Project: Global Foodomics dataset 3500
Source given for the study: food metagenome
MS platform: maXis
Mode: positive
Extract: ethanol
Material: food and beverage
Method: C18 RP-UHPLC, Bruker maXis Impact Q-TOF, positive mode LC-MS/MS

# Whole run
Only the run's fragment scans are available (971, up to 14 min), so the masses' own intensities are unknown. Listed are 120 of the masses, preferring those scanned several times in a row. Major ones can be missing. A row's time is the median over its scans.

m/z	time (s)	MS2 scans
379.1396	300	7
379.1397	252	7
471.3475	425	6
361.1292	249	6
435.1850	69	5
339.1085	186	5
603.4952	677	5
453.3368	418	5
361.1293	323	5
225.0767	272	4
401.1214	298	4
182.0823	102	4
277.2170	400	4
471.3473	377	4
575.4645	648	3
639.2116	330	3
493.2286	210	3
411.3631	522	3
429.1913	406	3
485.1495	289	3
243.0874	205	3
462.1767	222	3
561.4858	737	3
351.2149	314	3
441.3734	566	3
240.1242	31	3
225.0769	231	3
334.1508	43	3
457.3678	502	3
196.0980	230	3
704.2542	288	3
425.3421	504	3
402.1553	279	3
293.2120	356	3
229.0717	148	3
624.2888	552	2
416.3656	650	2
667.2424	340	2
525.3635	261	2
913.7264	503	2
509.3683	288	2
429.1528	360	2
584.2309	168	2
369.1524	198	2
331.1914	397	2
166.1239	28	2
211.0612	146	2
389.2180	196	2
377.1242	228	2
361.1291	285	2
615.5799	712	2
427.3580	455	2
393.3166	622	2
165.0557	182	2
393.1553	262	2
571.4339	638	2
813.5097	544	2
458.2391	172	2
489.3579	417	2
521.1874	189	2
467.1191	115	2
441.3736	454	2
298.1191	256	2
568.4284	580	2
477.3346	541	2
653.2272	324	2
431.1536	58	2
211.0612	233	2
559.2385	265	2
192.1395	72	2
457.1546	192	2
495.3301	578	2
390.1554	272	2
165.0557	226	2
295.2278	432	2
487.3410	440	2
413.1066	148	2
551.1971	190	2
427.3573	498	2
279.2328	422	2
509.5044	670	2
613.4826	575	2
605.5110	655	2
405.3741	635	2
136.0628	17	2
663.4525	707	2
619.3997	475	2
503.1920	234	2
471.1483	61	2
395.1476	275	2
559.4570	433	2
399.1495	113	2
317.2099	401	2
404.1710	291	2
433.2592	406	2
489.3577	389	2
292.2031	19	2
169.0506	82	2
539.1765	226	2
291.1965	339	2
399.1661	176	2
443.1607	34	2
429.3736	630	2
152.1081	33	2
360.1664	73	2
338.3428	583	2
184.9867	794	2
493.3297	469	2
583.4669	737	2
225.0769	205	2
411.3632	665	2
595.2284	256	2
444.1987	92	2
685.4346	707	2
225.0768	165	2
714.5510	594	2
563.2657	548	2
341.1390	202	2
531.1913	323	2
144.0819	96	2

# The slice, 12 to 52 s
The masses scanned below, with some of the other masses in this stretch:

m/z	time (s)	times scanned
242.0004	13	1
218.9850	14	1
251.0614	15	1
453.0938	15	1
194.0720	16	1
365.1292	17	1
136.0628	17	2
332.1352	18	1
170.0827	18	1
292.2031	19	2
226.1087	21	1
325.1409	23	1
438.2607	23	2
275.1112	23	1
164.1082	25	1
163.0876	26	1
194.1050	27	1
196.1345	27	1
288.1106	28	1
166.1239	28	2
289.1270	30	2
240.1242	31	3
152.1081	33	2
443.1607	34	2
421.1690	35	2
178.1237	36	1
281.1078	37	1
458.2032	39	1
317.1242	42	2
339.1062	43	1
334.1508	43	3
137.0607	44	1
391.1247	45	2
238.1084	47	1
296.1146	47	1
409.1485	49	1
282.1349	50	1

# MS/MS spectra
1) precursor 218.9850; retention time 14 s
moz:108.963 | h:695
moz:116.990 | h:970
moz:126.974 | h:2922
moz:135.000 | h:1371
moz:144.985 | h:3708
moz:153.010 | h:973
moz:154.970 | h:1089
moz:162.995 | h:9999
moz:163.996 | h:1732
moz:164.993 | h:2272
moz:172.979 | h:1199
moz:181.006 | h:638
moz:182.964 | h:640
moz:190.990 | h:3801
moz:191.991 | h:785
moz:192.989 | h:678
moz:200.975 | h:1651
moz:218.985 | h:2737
Likely inorganic or metal-containing ion.

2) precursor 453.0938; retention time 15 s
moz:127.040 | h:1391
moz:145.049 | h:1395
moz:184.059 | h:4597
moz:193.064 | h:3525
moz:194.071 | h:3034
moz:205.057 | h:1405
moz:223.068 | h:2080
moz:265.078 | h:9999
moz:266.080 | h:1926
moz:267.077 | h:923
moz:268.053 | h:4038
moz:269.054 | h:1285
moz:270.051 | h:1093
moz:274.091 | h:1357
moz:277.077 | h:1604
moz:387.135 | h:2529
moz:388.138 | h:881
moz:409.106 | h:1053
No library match. No formula scored well. Mass differences fit CO2 to 409.106. By mass alone: 127.040 C6H7O3+.

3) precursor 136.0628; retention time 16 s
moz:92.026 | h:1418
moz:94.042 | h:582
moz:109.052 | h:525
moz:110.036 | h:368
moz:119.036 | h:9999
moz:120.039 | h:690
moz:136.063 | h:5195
Neutral formula C5H5N5 ([M+H]+); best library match Adenine, SMILES Nc1ncnc2[nH]cnc12.
Assigned peaks: 92.026: C4H2N3+ (CH4N2 lost) | 109.052: C4H5N4+ (HCN lost) | 119.036: C5H3N4+ (NH3 lost) | 136.063: C5H6N5+ precursor

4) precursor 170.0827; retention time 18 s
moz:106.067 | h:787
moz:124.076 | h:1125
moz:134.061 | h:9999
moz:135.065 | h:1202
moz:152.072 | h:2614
[M+H]+ of pyridoxine (C8H11NO3); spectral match. Cc1ncc(CO)c(CO)c1O.
Assigned peaks: 106.067: C7H8N+ (CH2O2 + H2O lost) | 124.076: C7H10NO+ (CH2O2 lost) | 134.061: C8H8NO+ (2 H2O lost) | 152.072: C8H10NO2+ (H2O lost)

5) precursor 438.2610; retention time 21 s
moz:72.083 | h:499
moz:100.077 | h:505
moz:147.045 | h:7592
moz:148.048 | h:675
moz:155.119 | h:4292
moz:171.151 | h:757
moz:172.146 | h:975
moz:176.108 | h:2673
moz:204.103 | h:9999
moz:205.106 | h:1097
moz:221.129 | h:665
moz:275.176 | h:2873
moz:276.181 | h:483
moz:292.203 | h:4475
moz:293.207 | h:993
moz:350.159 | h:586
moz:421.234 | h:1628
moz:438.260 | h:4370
Ion C22H36N3O6+, likely [M+H]+ of C22H35N3O6; structure open.
Assigned peaks: 100.077: C5H10NO+ | 147.045: C9H7O2+ | 155.119: C8H15N2O+ | 171.151: C9H19N2O+ | 172.146: C8H18N3O+ | 176.108: C11H14NO+ | 204.103: C12H14NO2+ | 221.129: C12H17N2O2+ | 275.176: C16H23N2O2+ | 292.203: C16H26N3O2+ | 421.234: C22H33N2O6+ (NH3 lost) | 438.260: C22H36N3O6+ precursor
Structure candidates for C22H35N3O6 [M+H]+, most likely first: CC1OC(Oc2ccc(C3CC(=O)NCCCNCCCCN3)cc2)C(O)C(O)C1O (in silico) (14%) | not listed (86%)

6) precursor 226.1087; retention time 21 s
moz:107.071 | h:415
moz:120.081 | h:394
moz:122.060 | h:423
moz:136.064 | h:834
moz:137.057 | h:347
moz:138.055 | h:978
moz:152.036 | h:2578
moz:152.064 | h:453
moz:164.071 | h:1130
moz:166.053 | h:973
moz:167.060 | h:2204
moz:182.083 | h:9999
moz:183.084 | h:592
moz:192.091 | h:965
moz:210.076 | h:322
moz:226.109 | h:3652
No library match. Ranked ion formulas (unconfirmed): C11H16NO4+ 0.28.

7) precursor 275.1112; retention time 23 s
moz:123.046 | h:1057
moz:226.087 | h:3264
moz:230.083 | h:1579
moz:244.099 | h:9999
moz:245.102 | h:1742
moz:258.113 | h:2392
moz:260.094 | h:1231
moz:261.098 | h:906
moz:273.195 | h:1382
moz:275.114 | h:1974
Best ion formula, uncertain: C15H16NO4+. The selected precursor is its M+1 isotope peak.

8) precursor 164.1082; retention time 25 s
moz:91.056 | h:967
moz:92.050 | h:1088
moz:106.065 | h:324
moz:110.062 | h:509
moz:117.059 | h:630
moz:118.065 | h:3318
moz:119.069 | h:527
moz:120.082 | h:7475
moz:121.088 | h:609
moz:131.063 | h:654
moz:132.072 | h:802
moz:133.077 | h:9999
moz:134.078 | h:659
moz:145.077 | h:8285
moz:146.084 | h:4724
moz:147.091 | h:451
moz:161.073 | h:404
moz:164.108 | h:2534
Best ion formula, uncertain: C10H14NO+. This scan alone may not settle the call. Much of the strong signal is not assigned to this ion.

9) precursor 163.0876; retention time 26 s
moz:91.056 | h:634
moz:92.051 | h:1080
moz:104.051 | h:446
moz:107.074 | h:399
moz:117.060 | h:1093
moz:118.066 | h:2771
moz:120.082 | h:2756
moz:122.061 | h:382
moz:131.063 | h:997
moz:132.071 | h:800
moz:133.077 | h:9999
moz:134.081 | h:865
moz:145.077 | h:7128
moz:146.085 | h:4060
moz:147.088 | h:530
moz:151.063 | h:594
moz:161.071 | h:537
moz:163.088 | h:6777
Ion C9H11N2O+, likely [M+H]+ of C9H10N2O; structure open.
Assigned peaks: 91.056: C7H7+ (C2H4N2O lost) | 104.051: C7H6N+ (C2H5NO lost) | 118.066: C8H8N+ (CH3NO lost) | 120.082: C8H10N+ (HNCO lost) | 133.077: C8H9N2+ (CH2O lost) | 145.077: C9H9N2+ (H2O lost) | 146.085: C9H10N2+• | 163.088: C9H11N2O+ precursor

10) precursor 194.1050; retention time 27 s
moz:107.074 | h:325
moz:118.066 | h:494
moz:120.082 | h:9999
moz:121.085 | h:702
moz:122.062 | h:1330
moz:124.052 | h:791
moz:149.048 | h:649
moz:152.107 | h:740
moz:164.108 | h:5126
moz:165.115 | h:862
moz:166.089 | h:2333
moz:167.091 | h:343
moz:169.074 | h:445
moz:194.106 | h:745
Best ion formula, uncertain: C8H12N5O+. The call may need more than this one scan.

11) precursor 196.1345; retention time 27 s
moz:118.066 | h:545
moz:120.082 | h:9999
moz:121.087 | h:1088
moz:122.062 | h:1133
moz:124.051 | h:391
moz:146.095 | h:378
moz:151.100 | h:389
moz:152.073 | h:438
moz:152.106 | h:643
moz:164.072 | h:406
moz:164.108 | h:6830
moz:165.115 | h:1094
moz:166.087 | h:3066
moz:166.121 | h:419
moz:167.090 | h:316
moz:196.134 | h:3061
Best ion formula, uncertain: C11H18NO2+. This ion alone may not settle the call.
Assigned peaks: 118.066: C8H8N+ | 120.082: C8H10N+ (C3H8O2 lost) | 164.108: C10H14NO+ (CH4O lost) | 166.087: C9H12NO2+ (C2H6 lost) | 196.134: C11H18NO2+ precursor

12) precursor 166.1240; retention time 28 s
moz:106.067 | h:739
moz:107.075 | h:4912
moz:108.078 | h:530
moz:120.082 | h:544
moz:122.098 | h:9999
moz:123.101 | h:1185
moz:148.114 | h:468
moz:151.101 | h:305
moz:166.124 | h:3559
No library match. No formula scored well. By mass alone: 122.098 C8H12N+, 120.082 C8H10N+.

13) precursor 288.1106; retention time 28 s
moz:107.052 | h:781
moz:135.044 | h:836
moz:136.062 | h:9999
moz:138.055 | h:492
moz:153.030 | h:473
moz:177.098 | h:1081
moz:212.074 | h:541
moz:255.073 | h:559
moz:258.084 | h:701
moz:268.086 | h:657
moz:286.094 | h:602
Best ion formula, uncertain: C13H14N5O3+.
Assigned peaks: 136.062: C5H6N5+ | 138.055: C7H8NO2+ | 153.030: C6H5N2O3+
Structure candidates for C13H13N5O3 [M+H]+, most likely first: C#CC(O)C1=CC(n2cnc3c(N)ncnc32)C(O)C1O (42%) | not listed (58%)

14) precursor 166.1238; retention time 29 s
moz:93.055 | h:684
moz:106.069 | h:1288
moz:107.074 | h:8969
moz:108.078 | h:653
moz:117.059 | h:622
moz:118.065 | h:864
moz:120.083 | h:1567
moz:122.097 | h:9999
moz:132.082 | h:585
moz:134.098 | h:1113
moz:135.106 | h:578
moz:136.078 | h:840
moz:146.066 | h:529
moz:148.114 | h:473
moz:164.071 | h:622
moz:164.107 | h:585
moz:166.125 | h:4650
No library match. Ranked ion formulas (unconfirmed): C10H16NO+ 0.74. The first would be C10H15NO as [M+H]+. If C10H16NO+: peaks explained: 132.082 C9H10N+, 122.097 C8H12N+. Mass differences fit CH4O to 134.098, C2H6O to 120.083.

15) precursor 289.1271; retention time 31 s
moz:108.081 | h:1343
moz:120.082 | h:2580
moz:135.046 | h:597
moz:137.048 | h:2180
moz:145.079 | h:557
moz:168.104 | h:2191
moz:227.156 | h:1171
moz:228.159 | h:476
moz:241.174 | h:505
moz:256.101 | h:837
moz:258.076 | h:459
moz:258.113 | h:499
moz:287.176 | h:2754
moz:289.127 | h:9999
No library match. No formula scored well. By mass alone: 120.082 C8H10N+, 108.081 C7H10N+. Possible markers: 120.082 (phenylalanine immonium).

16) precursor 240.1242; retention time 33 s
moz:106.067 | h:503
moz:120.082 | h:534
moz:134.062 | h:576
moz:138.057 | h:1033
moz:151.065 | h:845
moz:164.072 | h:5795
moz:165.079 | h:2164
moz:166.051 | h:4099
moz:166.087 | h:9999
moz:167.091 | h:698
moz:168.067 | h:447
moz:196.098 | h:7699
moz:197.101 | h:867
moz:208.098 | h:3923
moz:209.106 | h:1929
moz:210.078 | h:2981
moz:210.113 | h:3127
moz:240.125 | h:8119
Ion formula C12H18NO4+; adduct and structure open.
Assigned peaks: 120.082: C8H10N+ | 138.057: C7H8NO2+ | 164.072: C9H10NO2+ (C3H8O2 lost) | 165.079: C9H11NO2+• | 166.051: C8H8NO3+ (C4H10O lost) | 166.087: C9H12NO2+ (C3H6O2 lost) | 168.067: C8H10NO3+ (C4H8O lost) | 196.098: C10H14NO3+ (C2H4O lost) | 208.098: C11H14NO3+ (CH4O lost) | 209.106: C11H15NO3+• | 210.078: C10H12NO4+ (C2H6 lost) | 210.113: C11H16NO3+ (CH2O lost) | 240.125: C12H18NO4+ precursor

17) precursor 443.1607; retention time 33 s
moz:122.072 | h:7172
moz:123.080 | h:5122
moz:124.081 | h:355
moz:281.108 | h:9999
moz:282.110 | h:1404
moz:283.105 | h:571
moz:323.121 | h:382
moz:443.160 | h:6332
Best ion formula, uncertain: C18H27N4O7S+.
Assigned peaks: 122.072: C6H8N3+ | 123.080: C6H9N3+• | 281.108: C12H17N4O2S+ | 283.105: C11H15N4O5+ | 443.160: C18H27N4O7S+ precursor
Structure candidates for C18H26N4O7S [M+H]+, most likely first: Cc1ncc(Cn2c(C)c(CCOC3OC(CO)C(O)C(O)C3O)sc2=O)c(N)n1 (in silico) (17%) | not listed (83%)

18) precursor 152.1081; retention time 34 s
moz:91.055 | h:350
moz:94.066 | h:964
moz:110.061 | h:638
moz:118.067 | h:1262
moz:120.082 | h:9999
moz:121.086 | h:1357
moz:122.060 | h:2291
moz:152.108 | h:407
Best ion formula, uncertain: C9H14NO+. This scan alone may not settle the call.
Assigned peaks: 94.066: C6H8N+ (C3H6O lost) | 110.061: C6H8NO+ (C3H6 lost) | 118.067: C8H8N+ | 120.082: C8H10N+ (CH4O lost) | 122.060: C7H8NO+ (C2H6 lost) | 152.108: C9H14NO+ precursor

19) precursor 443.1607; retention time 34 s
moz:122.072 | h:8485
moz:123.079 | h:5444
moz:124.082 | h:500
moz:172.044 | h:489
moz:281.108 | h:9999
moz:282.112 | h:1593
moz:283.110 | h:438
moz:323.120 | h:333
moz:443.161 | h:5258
Best ion formula, uncertain: C18H27N4O7S+.
Assigned peaks: 122.072: C6H8N3+ | 123.079: C6H9N3+• | 172.044: C7H10NO2S+ | 443.161: C18H27N4O7S+ precursor
Structure candidates for C18H26N4O7S [M+H]+, most likely first: Cc1ncc(Cn2c(C)c(CCOC3OC(CO)C(O)C(O)C3O)sc2=O)c(N)n1 (in silico) (17%) | not listed (83%)

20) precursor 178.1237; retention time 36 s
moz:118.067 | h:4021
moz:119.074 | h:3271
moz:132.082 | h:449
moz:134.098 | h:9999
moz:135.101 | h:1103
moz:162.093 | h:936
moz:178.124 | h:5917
Ion C11H16NO+, likely [M+H]+ of C11H15NO; structure open.
Assigned peaks: 118.067: C8H8N+ (C3H8O lost) | 119.074: C8H9N+• | 132.082: C9H10N+ (C2H6O lost) | 134.098: C9H12N+ (C2H4O lost) | 162.093: C10H12NO+ (CH4 lost) | 178.124: C11H16NO+ precursor

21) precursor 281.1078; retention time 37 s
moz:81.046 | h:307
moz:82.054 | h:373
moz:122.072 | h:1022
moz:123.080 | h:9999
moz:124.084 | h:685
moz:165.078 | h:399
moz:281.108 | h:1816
Tentatively Cc1ncc(Cn2c(C)c(CCO)sc2=O)c(N)n1 (C12H16N4O2S, [M+H]+).
Assigned peaks: 122.072: C6H8N3+ | 123.080: C6H9N3+• | 281.108: C12H17N4O2S+ precursor
Structure candidates for C12H16N4O2S [M+H]+, most likely first: Cc1ncc(Cn2c(C)c(CCO)sc2=O)c(N)n1 (66%) | not listed (34%)

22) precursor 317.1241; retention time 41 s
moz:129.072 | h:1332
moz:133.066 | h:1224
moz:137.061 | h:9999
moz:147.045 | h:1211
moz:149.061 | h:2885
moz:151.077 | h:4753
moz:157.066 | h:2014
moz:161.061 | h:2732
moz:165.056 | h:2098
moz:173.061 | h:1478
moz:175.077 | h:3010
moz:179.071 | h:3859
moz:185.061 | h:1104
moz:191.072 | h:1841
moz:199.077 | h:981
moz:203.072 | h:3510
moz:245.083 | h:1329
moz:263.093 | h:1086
[M+H]+ of C14H20O8; a weak lead is Hydroxytyrosol 1-O-glucoside, OCC1OC(OCCc2ccc(O)c(O)c2)C(O)C(O)C1O or something close to it.
Assigned peaks: 129.072: C10H9+ | 133.066: C9H9O+ | 137.061: C8H9O2+ | 147.045: C9H7O2+ | 149.061: C9H9O2+ | 151.077: C9H11O2+ | 157.066: C11H9O+ | 161.061: C10H9O2+ | 165.056: C9H9O3+ | 173.061: C11H9O2+ | 175.077: C11H11O2+ | 179.071: C10H11O3+ | 185.061: C12H9O2+ | 191.072: C11H11O3+ | 199.077: C13H11O2+ | 203.072: C12H11O3+ | 245.083: C14H13O4+ | 263.093: C14H15O5+ (3 H2O lost)
Structure candidates for C14H20O8 [M+H]+, most likely first: Hydroxytyrosol 1-O-glucoside, OCC1OC(OCCc2ccc(O)c(O)c2)C(O)C(O)C1O (11%) | not listed (89%)

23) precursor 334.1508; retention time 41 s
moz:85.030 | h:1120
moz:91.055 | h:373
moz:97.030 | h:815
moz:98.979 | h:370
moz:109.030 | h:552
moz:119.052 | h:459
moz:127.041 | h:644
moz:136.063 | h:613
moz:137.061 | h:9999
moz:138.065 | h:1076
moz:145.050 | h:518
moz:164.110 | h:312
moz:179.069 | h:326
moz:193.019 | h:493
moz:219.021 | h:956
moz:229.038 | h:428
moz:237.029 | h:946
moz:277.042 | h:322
Best ion formula, uncertain: C14H24NO8+. This scan alone may not settle the call.
Assigned peaks: 97.030: C5H5O2+ | 109.030: C6H5O2+ | 137.061: C8H9O2+ | 145.050: C6H9O4+

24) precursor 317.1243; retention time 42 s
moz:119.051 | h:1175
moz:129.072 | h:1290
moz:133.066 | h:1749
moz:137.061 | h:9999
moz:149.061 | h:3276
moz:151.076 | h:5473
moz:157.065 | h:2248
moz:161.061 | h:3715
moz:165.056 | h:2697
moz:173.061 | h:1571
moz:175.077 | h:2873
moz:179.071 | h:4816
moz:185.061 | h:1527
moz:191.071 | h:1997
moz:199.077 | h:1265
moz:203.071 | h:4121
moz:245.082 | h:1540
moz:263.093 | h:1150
[M+H]+ of C14H20O8; a weak lead is Hydroxytyrosol 1-O-glucoside, OCC1OC(OCCc2ccc(O)c(O)c2)C(O)C(O)C1O or something close to it.
Assigned peaks: 119.051: C8H7O+ | 129.072: C10H9+ | 133.066: C9H9O+ | 137.061: C8H9O2+ | 149.061: C9H9O2+ | 151.076: C9H11O2+ | 157.065: C11H9O+ | 161.061: C10H9O2+ | 165.056: C9H9O3+ | 173.061: C11H9O2+ | 175.077: C11H11O2+ | 179.071: C10H11O3+ | 185.061: C12H9O2+ | 191.071: C11H11O3+ | 199.077: C13H11O2+ | 203.071: C12H11O3+ | 245.082: C14H13O4+ | 263.093: C14H15O5+ (3 H2O lost)
Structure candidates for C14H20O8 [M+H]+, most likely first: Hydroxytyrosol 1-O-glucoside, OCC1OC(OCCc2ccc(O)c(O)c2)C(O)C(O)C1O (11%) | not listed (89%)

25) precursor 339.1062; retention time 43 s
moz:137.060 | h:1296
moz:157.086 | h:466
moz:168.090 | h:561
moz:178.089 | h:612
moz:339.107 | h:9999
Appears at about the same time as scan 22, and together they fit one molecule, C14H20O8, as [M+H]+ there and [M+Na]+ here. So this ion is probably C14H20NaO8+.
Assigned peaks: 137.060: C8H9O2+ | 157.086: C8H13O3+ | 339.107: C14H20NaO8+ precursor
Structure candidates for C14H20O8 [M+Na]+, most likely first: Hydroxytyrosol 1-O-glucoside, OCC1OC(OCCc2ccc(O)c(O)c2)C(O)C(O)C1O (35%) | not listed (65%)

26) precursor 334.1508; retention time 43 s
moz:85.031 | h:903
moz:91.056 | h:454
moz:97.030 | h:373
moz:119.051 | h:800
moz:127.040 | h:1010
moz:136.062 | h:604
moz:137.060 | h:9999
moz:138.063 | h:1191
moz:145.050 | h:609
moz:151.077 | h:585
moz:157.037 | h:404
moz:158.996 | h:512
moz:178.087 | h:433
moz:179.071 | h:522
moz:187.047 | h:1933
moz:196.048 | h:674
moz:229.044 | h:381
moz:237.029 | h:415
[M+NH4]+ of C14H20O8; a weak lead is 2-Hydroxy-4-(2-hydroxyethyl)phenyl-beta-D-glucopyranoside, OCCc1ccc(OC2OC(CO)C(O)C(O)C2O)c(O)c1 or something close to it.
Assigned peaks: 127.040: C6H7O3+ | 137.060: C8H9O2+ | 145.050: C6H9O4+ | 151.077: C9H11O2+ | 178.087: C10H12NO2+ | 179.071: C10H11O3+ | 187.047: C4H11O8+
Structure candidates for C14H20O8 [M+NH4]+, most likely first: 2-Hydroxy-4-(2-hydroxyethyl)phenyl-beta-D-glucopyranoside, OCCc1ccc(OC2OC(CO)C(O)C(O)C2O)c(O)c1 (10%) | Hydroxytyrosol 1-O-glucoside, OCC1OC(OCCc2ccc(O)c(O)c2)C(O)C(O)C1O (8%) | Cimidahurinine, OCCc1ccc(O)c(OC2OC(CO)C(O)C(O)C2O)c1 (5%) | not listed (77%)

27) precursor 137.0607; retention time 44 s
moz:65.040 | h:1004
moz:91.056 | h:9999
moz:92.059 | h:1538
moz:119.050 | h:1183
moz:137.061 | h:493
Best ion formula, uncertain: C8H9O2+. May be an in-source fragment.

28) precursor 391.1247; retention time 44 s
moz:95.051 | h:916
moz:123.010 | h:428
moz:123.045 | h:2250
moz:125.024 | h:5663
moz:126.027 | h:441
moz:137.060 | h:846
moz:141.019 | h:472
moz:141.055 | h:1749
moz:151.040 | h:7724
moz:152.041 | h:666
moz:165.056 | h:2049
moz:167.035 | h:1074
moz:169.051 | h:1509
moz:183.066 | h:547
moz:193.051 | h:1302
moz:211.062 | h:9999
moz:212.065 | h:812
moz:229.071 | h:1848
Ion C16H23O11+, likely [M+H]+ of C16H22O11; structure open. Class: Organooxygen compounds.
Assigned peaks: 123.045: C7H7O2+ | 125.024: C6H5O3+ | 137.060: C8H9O2+ | 141.019: C6H5O4+ | 141.055: C7H9O3+ | 151.040: C8H7O3+ | 165.056: C9H9O3+ | 167.035: C8H7O4+ | 169.051: C8H9O4+ | 183.066: C9H11O4+ | 193.051: C10H9O4+ | 211.062: C10H11O5+

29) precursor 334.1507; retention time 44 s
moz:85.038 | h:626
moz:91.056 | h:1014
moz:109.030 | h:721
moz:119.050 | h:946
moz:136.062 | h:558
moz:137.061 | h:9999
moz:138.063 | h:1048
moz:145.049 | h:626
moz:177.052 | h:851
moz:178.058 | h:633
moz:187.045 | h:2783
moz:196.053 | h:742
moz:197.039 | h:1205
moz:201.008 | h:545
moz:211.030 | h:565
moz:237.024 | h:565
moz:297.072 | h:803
Best ion formula, uncertain: C14H24NO8+.
Assigned peaks: 109.030: C6H5O2+ | 119.050: C8H7O+ | 136.062: C4H10NO4+ | 137.061: C8H9O2+

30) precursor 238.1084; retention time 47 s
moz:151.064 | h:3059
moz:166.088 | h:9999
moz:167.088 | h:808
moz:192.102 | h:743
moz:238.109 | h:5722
Best ion formula, uncertain: C12H16NO4+.
Assigned peaks: 151.064: C8H9NO2+• | 166.088: C9H12NO2+ (C3H4O2 lost) | 238.109: C12H16NO4+ precursor

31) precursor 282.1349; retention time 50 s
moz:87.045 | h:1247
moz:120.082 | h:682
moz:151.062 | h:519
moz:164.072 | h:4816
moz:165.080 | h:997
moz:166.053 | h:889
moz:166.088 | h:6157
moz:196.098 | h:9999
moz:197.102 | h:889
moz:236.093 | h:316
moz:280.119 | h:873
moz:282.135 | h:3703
[M+H]+ of C14H19NO5, probably Sanfetrinem, COC1CCCC2C1=C(C(=O)O)N1C(=O)C(C(C)O)C21.
Assigned peaks: 87.045: C4H7O2+ | 120.082: C8H10N+ | 151.062: C5H11O5+ | 164.072: C9H10NO2+ | 166.088: C9H12NO2+ | 196.098: C10H14NO3+ (C4H6O2 lost) | 282.135: C14H20NO5+ precursor
Structure candidates for C14H19NO5 [M+H]+, most likely first: Sanfetrinem, COC1CCCC2C1=C(C(=O)O)N1C(=O)C(C(C)O)C21 (80%) | COC1CCC2C(=C(C(=O)O)N3C(=O)C(C(C)O)C23)C1 (3%) | not listed (17%)

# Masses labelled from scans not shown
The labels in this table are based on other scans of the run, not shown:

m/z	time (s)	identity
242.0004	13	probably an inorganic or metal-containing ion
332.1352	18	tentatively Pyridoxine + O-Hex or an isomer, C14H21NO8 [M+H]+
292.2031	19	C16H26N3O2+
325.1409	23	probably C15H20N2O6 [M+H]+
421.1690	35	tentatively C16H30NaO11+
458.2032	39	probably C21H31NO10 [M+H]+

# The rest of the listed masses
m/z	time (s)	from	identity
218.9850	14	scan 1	probably an inorganic or metal-containing ion
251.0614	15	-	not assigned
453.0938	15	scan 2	not assigned
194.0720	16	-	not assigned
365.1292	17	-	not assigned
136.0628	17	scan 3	putatively Adenine, C5H5N5 [M+H]+
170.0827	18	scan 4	putatively pyridoxine, C8H11NO3 [M+H]+
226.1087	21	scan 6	not assigned
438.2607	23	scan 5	probably C22H35N3O6 [M+H]+
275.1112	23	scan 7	perhaps an isotope peak of C15H16NO4+
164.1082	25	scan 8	tentatively C10H14NO+ (the spectrum may be mixed)
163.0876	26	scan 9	probably C9H10N2O [M+H]+
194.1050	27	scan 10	tentatively C8H12N5O+
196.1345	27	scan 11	tentatively C11H18NO2+
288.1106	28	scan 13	tentatively C13H14N5O3+
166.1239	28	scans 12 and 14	not assigned
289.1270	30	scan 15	not assigned
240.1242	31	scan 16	C12H18NO4+
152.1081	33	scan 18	tentatively C9H14NO+
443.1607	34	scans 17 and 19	tentatively C18H27N4O7S+
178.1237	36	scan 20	probably C11H15NO [M+H]+
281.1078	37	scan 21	tentatively Cc1ncc(Cn2c(C)c(CCO)sc2=O)c(N)n1, C12H16N4O2S [M+H]+
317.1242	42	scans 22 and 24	tentatively Hydroxytyrosol 1-O-glucoside or an isomer, C14H20O8 [M+H]+
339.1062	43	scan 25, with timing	probably [M+Na]+ of the molecule that gives 317.1242 (tentatively Hydroxytyrosol 1-O-glucoside or an isomer)
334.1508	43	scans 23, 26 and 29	tentatively 2-Hydroxy-4-(2-hydroxyethyl)phenyl-beta-D-glucopyranoside or an isomer, C14H20O8 [M+NH4]+
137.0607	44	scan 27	tentatively C8H9O2+
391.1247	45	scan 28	probably C16H22O11 [M+H]+
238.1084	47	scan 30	tentatively C12H16NO4+
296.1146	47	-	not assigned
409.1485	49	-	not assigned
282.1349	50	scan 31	likely Sanfetrinem, C14H19NO5 [M+H]+

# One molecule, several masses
- At 42 s, 2 masses probably come from one molecule, tentatively Hydroxytyrosol 1-O-glucoside or an isomer (C14H20O8): 317.1242 [M+H]+ and 339.1062 [M+Na]+.